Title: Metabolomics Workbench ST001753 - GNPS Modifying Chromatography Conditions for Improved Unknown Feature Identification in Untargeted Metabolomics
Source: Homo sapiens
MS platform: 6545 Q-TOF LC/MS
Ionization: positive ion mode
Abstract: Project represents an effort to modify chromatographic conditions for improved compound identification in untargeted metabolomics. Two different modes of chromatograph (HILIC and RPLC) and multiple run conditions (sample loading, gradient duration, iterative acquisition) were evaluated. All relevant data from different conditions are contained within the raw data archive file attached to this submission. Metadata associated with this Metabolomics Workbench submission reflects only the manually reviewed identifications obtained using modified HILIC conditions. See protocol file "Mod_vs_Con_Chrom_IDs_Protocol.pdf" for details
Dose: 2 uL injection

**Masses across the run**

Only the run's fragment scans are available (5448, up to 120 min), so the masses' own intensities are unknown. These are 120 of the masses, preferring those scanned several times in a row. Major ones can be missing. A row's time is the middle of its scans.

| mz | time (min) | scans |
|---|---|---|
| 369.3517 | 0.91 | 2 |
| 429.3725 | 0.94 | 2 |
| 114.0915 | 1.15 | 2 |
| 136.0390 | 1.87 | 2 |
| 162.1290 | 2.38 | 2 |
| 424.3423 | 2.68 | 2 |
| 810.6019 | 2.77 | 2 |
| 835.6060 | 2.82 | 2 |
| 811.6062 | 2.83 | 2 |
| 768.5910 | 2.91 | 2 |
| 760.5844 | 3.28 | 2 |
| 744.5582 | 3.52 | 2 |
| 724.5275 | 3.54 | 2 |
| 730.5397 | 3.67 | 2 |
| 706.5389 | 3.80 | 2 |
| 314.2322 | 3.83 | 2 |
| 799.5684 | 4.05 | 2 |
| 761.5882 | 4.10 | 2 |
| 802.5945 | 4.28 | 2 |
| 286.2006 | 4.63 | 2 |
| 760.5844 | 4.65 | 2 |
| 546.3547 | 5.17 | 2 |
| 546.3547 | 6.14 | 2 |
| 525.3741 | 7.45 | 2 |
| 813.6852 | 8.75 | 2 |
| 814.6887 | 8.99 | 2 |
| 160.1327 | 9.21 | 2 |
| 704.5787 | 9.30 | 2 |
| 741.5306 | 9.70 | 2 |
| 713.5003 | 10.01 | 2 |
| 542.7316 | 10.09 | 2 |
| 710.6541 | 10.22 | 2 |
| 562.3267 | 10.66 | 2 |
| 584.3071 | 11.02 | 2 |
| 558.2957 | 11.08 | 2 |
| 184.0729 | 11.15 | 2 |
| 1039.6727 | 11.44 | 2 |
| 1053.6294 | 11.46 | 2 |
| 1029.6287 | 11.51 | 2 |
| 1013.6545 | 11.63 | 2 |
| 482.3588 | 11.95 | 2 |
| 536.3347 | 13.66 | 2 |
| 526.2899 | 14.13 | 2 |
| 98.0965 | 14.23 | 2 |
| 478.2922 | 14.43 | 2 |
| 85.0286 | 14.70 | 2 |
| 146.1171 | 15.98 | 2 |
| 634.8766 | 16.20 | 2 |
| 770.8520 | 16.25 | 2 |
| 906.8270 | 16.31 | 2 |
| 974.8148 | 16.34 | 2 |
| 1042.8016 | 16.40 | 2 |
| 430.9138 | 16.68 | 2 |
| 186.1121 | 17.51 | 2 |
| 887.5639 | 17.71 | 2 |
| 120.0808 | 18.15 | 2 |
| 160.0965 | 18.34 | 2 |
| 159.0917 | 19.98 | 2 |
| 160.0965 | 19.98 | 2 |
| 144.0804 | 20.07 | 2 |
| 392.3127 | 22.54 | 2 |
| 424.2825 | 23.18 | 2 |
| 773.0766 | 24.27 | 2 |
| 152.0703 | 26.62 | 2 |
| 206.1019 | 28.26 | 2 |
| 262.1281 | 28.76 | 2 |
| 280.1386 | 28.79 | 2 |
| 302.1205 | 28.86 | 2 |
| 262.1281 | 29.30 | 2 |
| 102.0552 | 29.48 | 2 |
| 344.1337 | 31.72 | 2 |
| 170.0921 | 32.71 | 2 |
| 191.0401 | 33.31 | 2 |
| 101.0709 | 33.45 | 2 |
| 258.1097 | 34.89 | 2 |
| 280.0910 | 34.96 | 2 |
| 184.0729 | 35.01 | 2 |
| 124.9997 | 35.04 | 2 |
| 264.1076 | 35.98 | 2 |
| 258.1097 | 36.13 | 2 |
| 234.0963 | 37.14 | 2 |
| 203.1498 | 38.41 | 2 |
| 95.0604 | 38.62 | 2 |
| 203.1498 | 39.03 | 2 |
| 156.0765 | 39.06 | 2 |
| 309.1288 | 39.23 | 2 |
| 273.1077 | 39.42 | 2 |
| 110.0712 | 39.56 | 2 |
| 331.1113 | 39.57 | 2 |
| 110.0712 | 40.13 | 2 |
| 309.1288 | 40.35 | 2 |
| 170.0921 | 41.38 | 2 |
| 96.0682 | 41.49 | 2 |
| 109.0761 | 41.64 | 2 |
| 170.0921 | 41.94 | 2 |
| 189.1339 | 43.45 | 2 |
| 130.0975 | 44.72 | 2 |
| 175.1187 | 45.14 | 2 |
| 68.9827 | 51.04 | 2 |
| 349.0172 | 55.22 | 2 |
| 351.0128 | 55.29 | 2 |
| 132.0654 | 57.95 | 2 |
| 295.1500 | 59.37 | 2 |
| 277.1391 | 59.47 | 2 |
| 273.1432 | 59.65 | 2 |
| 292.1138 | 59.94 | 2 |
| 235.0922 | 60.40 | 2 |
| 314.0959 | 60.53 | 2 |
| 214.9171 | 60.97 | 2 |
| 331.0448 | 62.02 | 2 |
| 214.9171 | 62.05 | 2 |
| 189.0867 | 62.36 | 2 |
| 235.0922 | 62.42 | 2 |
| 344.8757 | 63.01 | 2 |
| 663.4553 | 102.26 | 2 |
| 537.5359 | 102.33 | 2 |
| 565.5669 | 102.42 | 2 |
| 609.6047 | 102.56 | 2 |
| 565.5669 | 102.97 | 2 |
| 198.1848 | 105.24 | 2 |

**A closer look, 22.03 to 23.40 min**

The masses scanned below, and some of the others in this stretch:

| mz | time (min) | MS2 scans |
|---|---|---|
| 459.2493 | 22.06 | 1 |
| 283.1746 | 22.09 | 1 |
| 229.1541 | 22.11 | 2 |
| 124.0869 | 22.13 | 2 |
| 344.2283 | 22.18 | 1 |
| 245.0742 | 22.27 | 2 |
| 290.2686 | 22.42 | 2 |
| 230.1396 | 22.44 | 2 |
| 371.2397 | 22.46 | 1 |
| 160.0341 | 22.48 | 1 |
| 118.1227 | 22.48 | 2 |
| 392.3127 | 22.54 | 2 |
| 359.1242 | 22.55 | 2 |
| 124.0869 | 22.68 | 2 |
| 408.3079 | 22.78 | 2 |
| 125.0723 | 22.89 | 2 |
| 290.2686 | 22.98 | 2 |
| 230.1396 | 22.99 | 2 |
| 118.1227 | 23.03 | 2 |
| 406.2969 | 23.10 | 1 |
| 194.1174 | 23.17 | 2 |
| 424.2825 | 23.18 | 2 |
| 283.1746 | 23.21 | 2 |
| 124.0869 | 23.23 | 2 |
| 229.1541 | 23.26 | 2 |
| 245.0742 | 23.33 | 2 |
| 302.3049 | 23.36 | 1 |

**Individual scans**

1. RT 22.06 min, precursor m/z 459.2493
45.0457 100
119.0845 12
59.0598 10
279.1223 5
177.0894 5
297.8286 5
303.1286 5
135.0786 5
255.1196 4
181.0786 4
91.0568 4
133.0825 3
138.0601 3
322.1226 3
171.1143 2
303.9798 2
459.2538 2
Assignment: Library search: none. No formula scored well. Low-mass fragments fit 119.0845 C9H11+, 59.0598 C2H7N2+.

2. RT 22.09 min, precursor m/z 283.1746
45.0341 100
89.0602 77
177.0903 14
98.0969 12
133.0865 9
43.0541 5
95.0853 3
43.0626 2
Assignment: [M+H]+ of C12H26O7; best candidate, uncertain: Hexaethylene glycol, OCCOCCOCCOCCOCCOCCO. Class: Organooxygen compounds.
Possible structures for C12H26O7 [M+H]+ (probability):
Hexaethylene glycol, OCCOCCOCCOCCOCCOCCO 0.69
other 0.31
Assigned peaks:
133.0865 C6H13O3+ loss of C6H14O4
89.0602 C4H9O2+ loss of C8H18O5
45.0341 C2H5O+
43.0541 C3H7+

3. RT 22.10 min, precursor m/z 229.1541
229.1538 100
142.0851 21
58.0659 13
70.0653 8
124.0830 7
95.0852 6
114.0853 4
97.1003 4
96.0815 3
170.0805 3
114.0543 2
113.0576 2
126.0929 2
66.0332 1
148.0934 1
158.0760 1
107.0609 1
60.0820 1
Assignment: [M]+ of C11H21N2O3; best candidate, uncertain: Tmap, CC(C(=O)N1CCCC1C(=O)[O-])[N+](C)(C)C. A better scan would help confirm this.
Possible structures for C11H20N2O3 [M]+ (probability):
Tmap, CC(C(=O)N1CCCC1C(=O)[O-])[N+](C)(C)C 0.62
other 0.38
Assigned peaks:
229.1538 C11H21N2O3+ (precursor)
170.0805 C8H12NO3+ loss of C3H9N
142.0851 C7H12NO2+ loss of C4H9NO
114.0543 C5H8NO2+ loss of C6H13NO
97.1003 C7H13+ loss of C4H8N2O3
96.0815 C6H10N+ loss of C5H11NO3
95.0852 C7H11+ loss of C4H10N2O3
70.0653 C4H8N+ loss of C7H13NO3
66.0332 C4H4N+ loss of C7H17NO3
58.0659 C3H8N+ loss of C8H13NO3

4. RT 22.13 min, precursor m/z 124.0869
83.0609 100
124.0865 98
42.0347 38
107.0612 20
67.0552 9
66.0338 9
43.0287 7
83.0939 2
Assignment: Composition C6H10N3+; not identified further.
Assigned peaks:
124.0865 C6H10N3+ (precursor)
83.0609 C4H7N2+ loss of C2H3N
66.0338 C4H4N+ loss of C2H6N2
42.0347 C2H4N+ loss of C4H6N2

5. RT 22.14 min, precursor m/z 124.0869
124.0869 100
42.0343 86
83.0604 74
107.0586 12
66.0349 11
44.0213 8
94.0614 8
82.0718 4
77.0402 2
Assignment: Composition C6H10N3+; not identified further.
Assigned peaks:
124.0869 C6H10N3+ (precursor)
83.0604 C4H7N2+ loss of C2H3N
42.0343 C2H4N+ loss of C4H6N2

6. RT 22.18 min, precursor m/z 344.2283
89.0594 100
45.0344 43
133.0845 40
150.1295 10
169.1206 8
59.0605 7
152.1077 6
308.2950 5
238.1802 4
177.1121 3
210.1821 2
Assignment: heptaethylene glycol, OCCOCCOCCOCCOCCOCCOCCO; C14H30O8, [M+NH4]+. No standard was run. Class: Organooxygen compounds. A better scan would help confirm this.
Possible structures for C14H30O8 [M+NH4]+ (probability):
heptaethylene glycol, OCCOCCOCCOCCOCCOCCOCCO 0.91
other 0.09
Assigned peaks:
89.0594 C4H9O2+
45.0344 C2H5O+

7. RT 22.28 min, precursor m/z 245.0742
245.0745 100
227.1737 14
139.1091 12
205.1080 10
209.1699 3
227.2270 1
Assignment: Best ion formula, uncertain: C7H14N2NaO6+. A better scan would help confirm this.

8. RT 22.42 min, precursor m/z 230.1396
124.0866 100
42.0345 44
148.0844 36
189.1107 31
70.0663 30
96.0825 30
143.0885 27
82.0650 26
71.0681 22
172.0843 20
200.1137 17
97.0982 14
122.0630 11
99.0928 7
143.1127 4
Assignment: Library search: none. No formula scored well. Low-mass fragments fit 82.0650 C5H8N+, 42.0345 C2H4N+.

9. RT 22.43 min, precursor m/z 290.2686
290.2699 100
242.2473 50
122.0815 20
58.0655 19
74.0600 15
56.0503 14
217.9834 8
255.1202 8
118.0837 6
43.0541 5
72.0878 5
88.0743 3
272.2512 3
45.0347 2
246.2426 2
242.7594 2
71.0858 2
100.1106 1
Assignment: Tentatively N,N-bis(2-hydroxyethyl)dodecan-1-amine oxide, CCCCCCCCCCCC[N+]([O-])(CCO)CCO or a related isomer (C16H35NO3, [M+H]+). Class: Organonitrogen compounds.
Possible structures for C16H35NO3 [M+H]+ (probability):
N,N-bis(2-hydroxyethyl)dodecan-1-amine oxide, CCCCCCCCCCCC[N+]([O-])(CCO)CCO 0.29
other 0.71
Assigned peaks:
290.2699 C16H36NO3+ (precursor)
242.2473 C15H32NO+ loss of CH4O2
122.0815 C4H12NO3+ loss of C12H24
74.0600 C3H8NO+
58.0655 C3H8N+
56.0503 C3H6N+
43.0541 C3H7+

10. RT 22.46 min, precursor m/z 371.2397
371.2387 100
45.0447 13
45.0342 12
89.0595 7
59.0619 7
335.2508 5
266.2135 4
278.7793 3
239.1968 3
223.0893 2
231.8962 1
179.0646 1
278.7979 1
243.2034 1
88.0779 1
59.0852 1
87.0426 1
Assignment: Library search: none. No formula scored well. Losses from the precursor: C5H8O4 to 239.1968. Low-mass fragments fit 89.0595 C4H9O2+, 45.0342 C2H5O+. Possible markers: 89.0595 (polyethylene glycol unit).

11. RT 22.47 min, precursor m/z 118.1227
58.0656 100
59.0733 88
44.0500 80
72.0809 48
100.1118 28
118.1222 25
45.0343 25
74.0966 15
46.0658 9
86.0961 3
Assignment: Level 3: C6H15NO | [M+H]+ | N,N-Diethylethanolamine or isomer | CCN(CC)CCO. Class: Organonitrogen compounds.
Assigned peaks:
118.1222 C6H16NO+ (precursor)
100.1118 C6H14N+ loss of H2O
74.0966 C4H12N+ loss of C2H4O
72.0809 C4H10N+ loss of C2H6O
58.0656 C3H8N+ loss of C3H8O
46.0658 C2H8N+ loss of C4H8O
45.0343 C2H5O+ loss of C4H11N
44.0500 C2H6N+ loss of C4H10O

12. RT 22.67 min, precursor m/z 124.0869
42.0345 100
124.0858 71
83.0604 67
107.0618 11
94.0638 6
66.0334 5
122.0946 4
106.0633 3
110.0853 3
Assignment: Composition C6H10N3+; not identified further.
Assigned peaks:
124.0858 C6H10N3+ (precursor)
83.0604 C4H7N2+ loss of C2H3N
66.0334 C4H4N+ loss of C2H6N2
42.0345 C2H4N+ loss of C4H6N2

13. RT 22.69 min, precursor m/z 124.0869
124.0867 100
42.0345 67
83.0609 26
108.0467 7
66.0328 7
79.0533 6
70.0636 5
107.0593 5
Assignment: Composition C6H10N3+; not identified further.
Assigned peaks:
124.0867 C6H10N3+ (precursor)
107.0593 C6H7N2+ loss of NH3
83.0609 C4H7N2+ loss of C2H3N
66.0328 C4H4N+ loss of C2H6N2
42.0345 C2H4N+ loss of C4H6N2

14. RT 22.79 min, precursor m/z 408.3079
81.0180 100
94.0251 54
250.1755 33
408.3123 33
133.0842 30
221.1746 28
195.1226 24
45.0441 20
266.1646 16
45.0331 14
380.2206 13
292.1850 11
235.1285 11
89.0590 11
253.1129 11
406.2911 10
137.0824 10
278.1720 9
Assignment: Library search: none. No formula scored well. Low-mass fragments fit 89.0590 C4H9O2+, 45.0331 C2H5O+.

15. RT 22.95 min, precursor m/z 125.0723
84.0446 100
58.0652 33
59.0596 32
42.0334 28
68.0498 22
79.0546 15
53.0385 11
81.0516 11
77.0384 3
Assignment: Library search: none. No formula scored well. Low-mass fragments fit 84.0446 C4H6NO+, 79.0546 C6H7+, 68.0498 C4H6N+, 58.0652 C3H8N+, 53.0385 C4H5+, 42.0334 C2H4N+. Possible markers: 84.0446 (glutamate or glutamine fragment).

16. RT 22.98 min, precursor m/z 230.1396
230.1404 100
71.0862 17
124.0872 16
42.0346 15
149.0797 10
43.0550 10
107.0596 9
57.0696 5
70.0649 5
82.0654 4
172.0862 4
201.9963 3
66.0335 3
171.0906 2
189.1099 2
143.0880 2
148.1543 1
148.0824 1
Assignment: Composition C12H16N5+; not identified further. Class: Diazines. A better scan would help confirm this.
Assigned peaks:
230.1404 C12H16N5+ (precursor)
172.0862 C10H10N3+ loss of C2H6N2
171.0906 C11H11N2+ loss of CH5N3
124.0872 C6H10N3+ loss of C6H6N2
107.0596 C6H7N2+ loss of C6H9N3
82.0654 C5H8N+ loss of C7H8N4
71.0862 C5H11+ loss of C7H5N5
70.0649 C4H8N+ loss of C8H8N4
66.0335 C4H4N+ loss of C8H12N4
57.0696 C4H9+ loss of C8H7N5
43.0550 C3H7+ loss of C9H9N5
42.0346 C2H4N+ loss of C10H12N4

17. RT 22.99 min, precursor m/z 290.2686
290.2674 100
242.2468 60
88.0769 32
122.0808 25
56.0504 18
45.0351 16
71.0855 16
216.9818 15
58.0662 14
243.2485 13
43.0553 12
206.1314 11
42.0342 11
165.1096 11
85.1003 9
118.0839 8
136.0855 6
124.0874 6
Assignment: Composition C16H36NO3+; not identified further. A better scan would help confirm this.

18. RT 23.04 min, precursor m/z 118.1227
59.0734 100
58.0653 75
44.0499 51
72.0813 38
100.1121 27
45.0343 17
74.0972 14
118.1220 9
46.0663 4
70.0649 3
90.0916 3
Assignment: Likely N,N-Diethylethanolamine, CCN(CC)CCO (C6H15NO, [M+H]+). Class: Organonitrogen compounds.
Possible structures for C6H15NO [M+H]+ (probability):
N,N-Diethylethanolamine, CCN(CC)CCO 0.80
other 0.20
Assigned peaks:
118.1220 C6H16NO+ (precursor)
100.1121 C6H14N+ loss of H2O
74.0972 C4H12N+ loss of C2H4O
72.0813 C4H10N+ loss of C2H6O
58.0653 C3H8N+ loss of C3H8O
45.0343 C2H5O+ loss of C4H11N
44.0499 C2H6N+ loss of C4H10O

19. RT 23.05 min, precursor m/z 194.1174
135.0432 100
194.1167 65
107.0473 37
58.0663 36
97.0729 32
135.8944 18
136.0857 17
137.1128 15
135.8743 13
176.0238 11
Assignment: Best ion formula, uncertain: C11H16NO2+. This spectrum alone may not be enough to confirm it.

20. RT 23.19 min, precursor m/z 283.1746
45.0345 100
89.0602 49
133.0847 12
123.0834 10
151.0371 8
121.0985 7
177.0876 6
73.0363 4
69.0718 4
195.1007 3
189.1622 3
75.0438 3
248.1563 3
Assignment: Composition C12H27O7+; not identified further. A better scan would help confirm this.

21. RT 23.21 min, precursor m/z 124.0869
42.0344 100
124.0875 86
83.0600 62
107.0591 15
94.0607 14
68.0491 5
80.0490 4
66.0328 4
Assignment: Composition C6H10N3+; not identified further.
Assigned peaks:
124.0875 C6H10N3+ (precursor)
107.0591 C6H7N2+ loss of NH3
83.0600 C4H7N2+ loss of C2H3N
68.0491 C4H6N+ loss of C2H4N2
42.0344 C2H4N+ loss of C4H6N2

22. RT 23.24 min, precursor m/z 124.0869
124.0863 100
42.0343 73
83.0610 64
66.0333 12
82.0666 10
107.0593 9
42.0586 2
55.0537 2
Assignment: Composition C6H10N3+; not identified further.
Assigned peaks:
124.0863 C6H10N3+ (precursor)
107.0593 C6H7N2+ loss of NH3
83.0610 C4H7N2+ loss of C2H3N
66.0333 C4H4N+ loss of C2H6N2
42.0343 C2H4N+ loss of C4H6N2

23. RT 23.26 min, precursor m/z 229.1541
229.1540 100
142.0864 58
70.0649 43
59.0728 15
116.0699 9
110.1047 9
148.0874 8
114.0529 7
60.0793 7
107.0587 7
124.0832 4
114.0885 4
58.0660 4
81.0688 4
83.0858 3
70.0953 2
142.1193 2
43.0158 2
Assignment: [M]+ of C11H21N2O3; best candidate, uncertain: Tmap, CC(C(=O)N1CCCC1C(=O)[O-])[N+](C)(C)C. Class: Carboxylic acids and derivatives.
Possible structures for C11H20N2O3 [M]+ (probability):
Tmap, CC(C(=O)N1CCCC1C(=O)[O-])[N+](C)(C)C 0.66
other 0.34
Assigned peaks:
229.1540 C11H21N2O3+ (precursor)
148.0874 C10H12O+•
142.0864 C7H12NO2+ loss of C4H9NO
116.0699 C5H10NO2+ loss of C6H11NO
83.0858 C6H11+ loss of C5H10N2O3
81.0688 C6H9+ loss of C5H12N2O3
70.0649 C4H8N+ loss of C7H13NO3

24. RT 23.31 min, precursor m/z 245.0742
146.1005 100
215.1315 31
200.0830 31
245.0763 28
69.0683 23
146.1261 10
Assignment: Best ion formula, uncertain: C7H14N2NaO6+. A better scan would help confirm this.

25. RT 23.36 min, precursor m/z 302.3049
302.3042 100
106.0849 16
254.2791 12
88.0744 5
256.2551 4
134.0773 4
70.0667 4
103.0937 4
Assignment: Best ion formula, uncertain: C18H40NO2+.

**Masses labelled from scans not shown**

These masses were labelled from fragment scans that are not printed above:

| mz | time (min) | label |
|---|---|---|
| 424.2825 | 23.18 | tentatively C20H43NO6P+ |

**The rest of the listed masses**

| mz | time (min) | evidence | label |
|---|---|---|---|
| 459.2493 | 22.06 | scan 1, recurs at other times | no label (perhaps background, or a peak's tail) |
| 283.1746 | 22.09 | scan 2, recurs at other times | tentatively Hexaethylene glycol, C12H26O7 [M+H]+, usually a lab contaminant (perhaps background, or a peak's tail) |
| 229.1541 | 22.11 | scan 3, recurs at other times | tentatively Tmap, C11H21N2O3 [M]+ (perhaps background, or a peak's tail) |
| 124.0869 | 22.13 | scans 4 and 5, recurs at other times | C6H10N3+ (perhaps background, or a peak's tail) |
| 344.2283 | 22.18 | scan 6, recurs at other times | likely heptaethylene glycol, C14H30O8 [M+NH4]+, usually a lab contaminant (perhaps background, or a peak's tail) |
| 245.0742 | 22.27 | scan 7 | tentatively C7H14N2NaO6+ |
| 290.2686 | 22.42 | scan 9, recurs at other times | tentatively N,N-bis(2-hydroxyethyl)dodecan-1-amine oxide or an isomer, C16H35NO3 [M+H]+, usually a lab contaminant (perhaps background, or a peak's tail) |
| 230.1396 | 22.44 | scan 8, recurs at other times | no label (perhaps background, or a peak's tail) |
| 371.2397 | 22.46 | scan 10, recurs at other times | no label (perhaps background, or a peak's tail) |
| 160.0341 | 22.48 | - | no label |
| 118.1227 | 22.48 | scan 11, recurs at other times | tentatively N,N-Diethylethanolamine or an isomer, C6H15NO [M+H]+, usually a lab contaminant (perhaps background, or a peak's tail) |
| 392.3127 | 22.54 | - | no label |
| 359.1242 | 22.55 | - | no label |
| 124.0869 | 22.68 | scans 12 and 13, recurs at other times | C6H10N3+ (perhaps background, or a peak's tail) |
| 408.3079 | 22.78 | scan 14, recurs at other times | no label (perhaps background, or a peak's tail) |
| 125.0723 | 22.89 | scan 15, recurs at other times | no label (perhaps background, or a peak's tail) |
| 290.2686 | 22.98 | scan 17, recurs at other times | probably C16H36NO3+ (perhaps background, or a peak's tail) |
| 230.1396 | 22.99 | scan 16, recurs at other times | probably C12H16N5+ (perhaps background, or a peak's tail) |
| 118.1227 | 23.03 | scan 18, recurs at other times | likely N,N-Diethylethanolamine, C6H15NO [M+H]+, usually a lab contaminant (perhaps background, or a peak's tail) |
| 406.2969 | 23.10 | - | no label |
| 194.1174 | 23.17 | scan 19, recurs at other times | tentatively C11H16NO2+ (perhaps background, or a peak's tail) |
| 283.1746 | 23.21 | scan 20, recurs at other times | probably C12H27O7+ (perhaps background, or a peak's tail) |
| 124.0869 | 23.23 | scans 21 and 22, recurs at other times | C6H10N3+ (perhaps background, or a peak's tail) |
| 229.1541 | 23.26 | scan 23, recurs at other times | tentatively Tmap, C11H21N2O3 [M]+ (perhaps background, or a peak's tail) |
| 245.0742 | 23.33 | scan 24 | tentatively C7H14N2NaO6+ |
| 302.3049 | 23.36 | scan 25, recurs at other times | tentatively C18H40NO2+ (perhaps background, or a peak's tail) |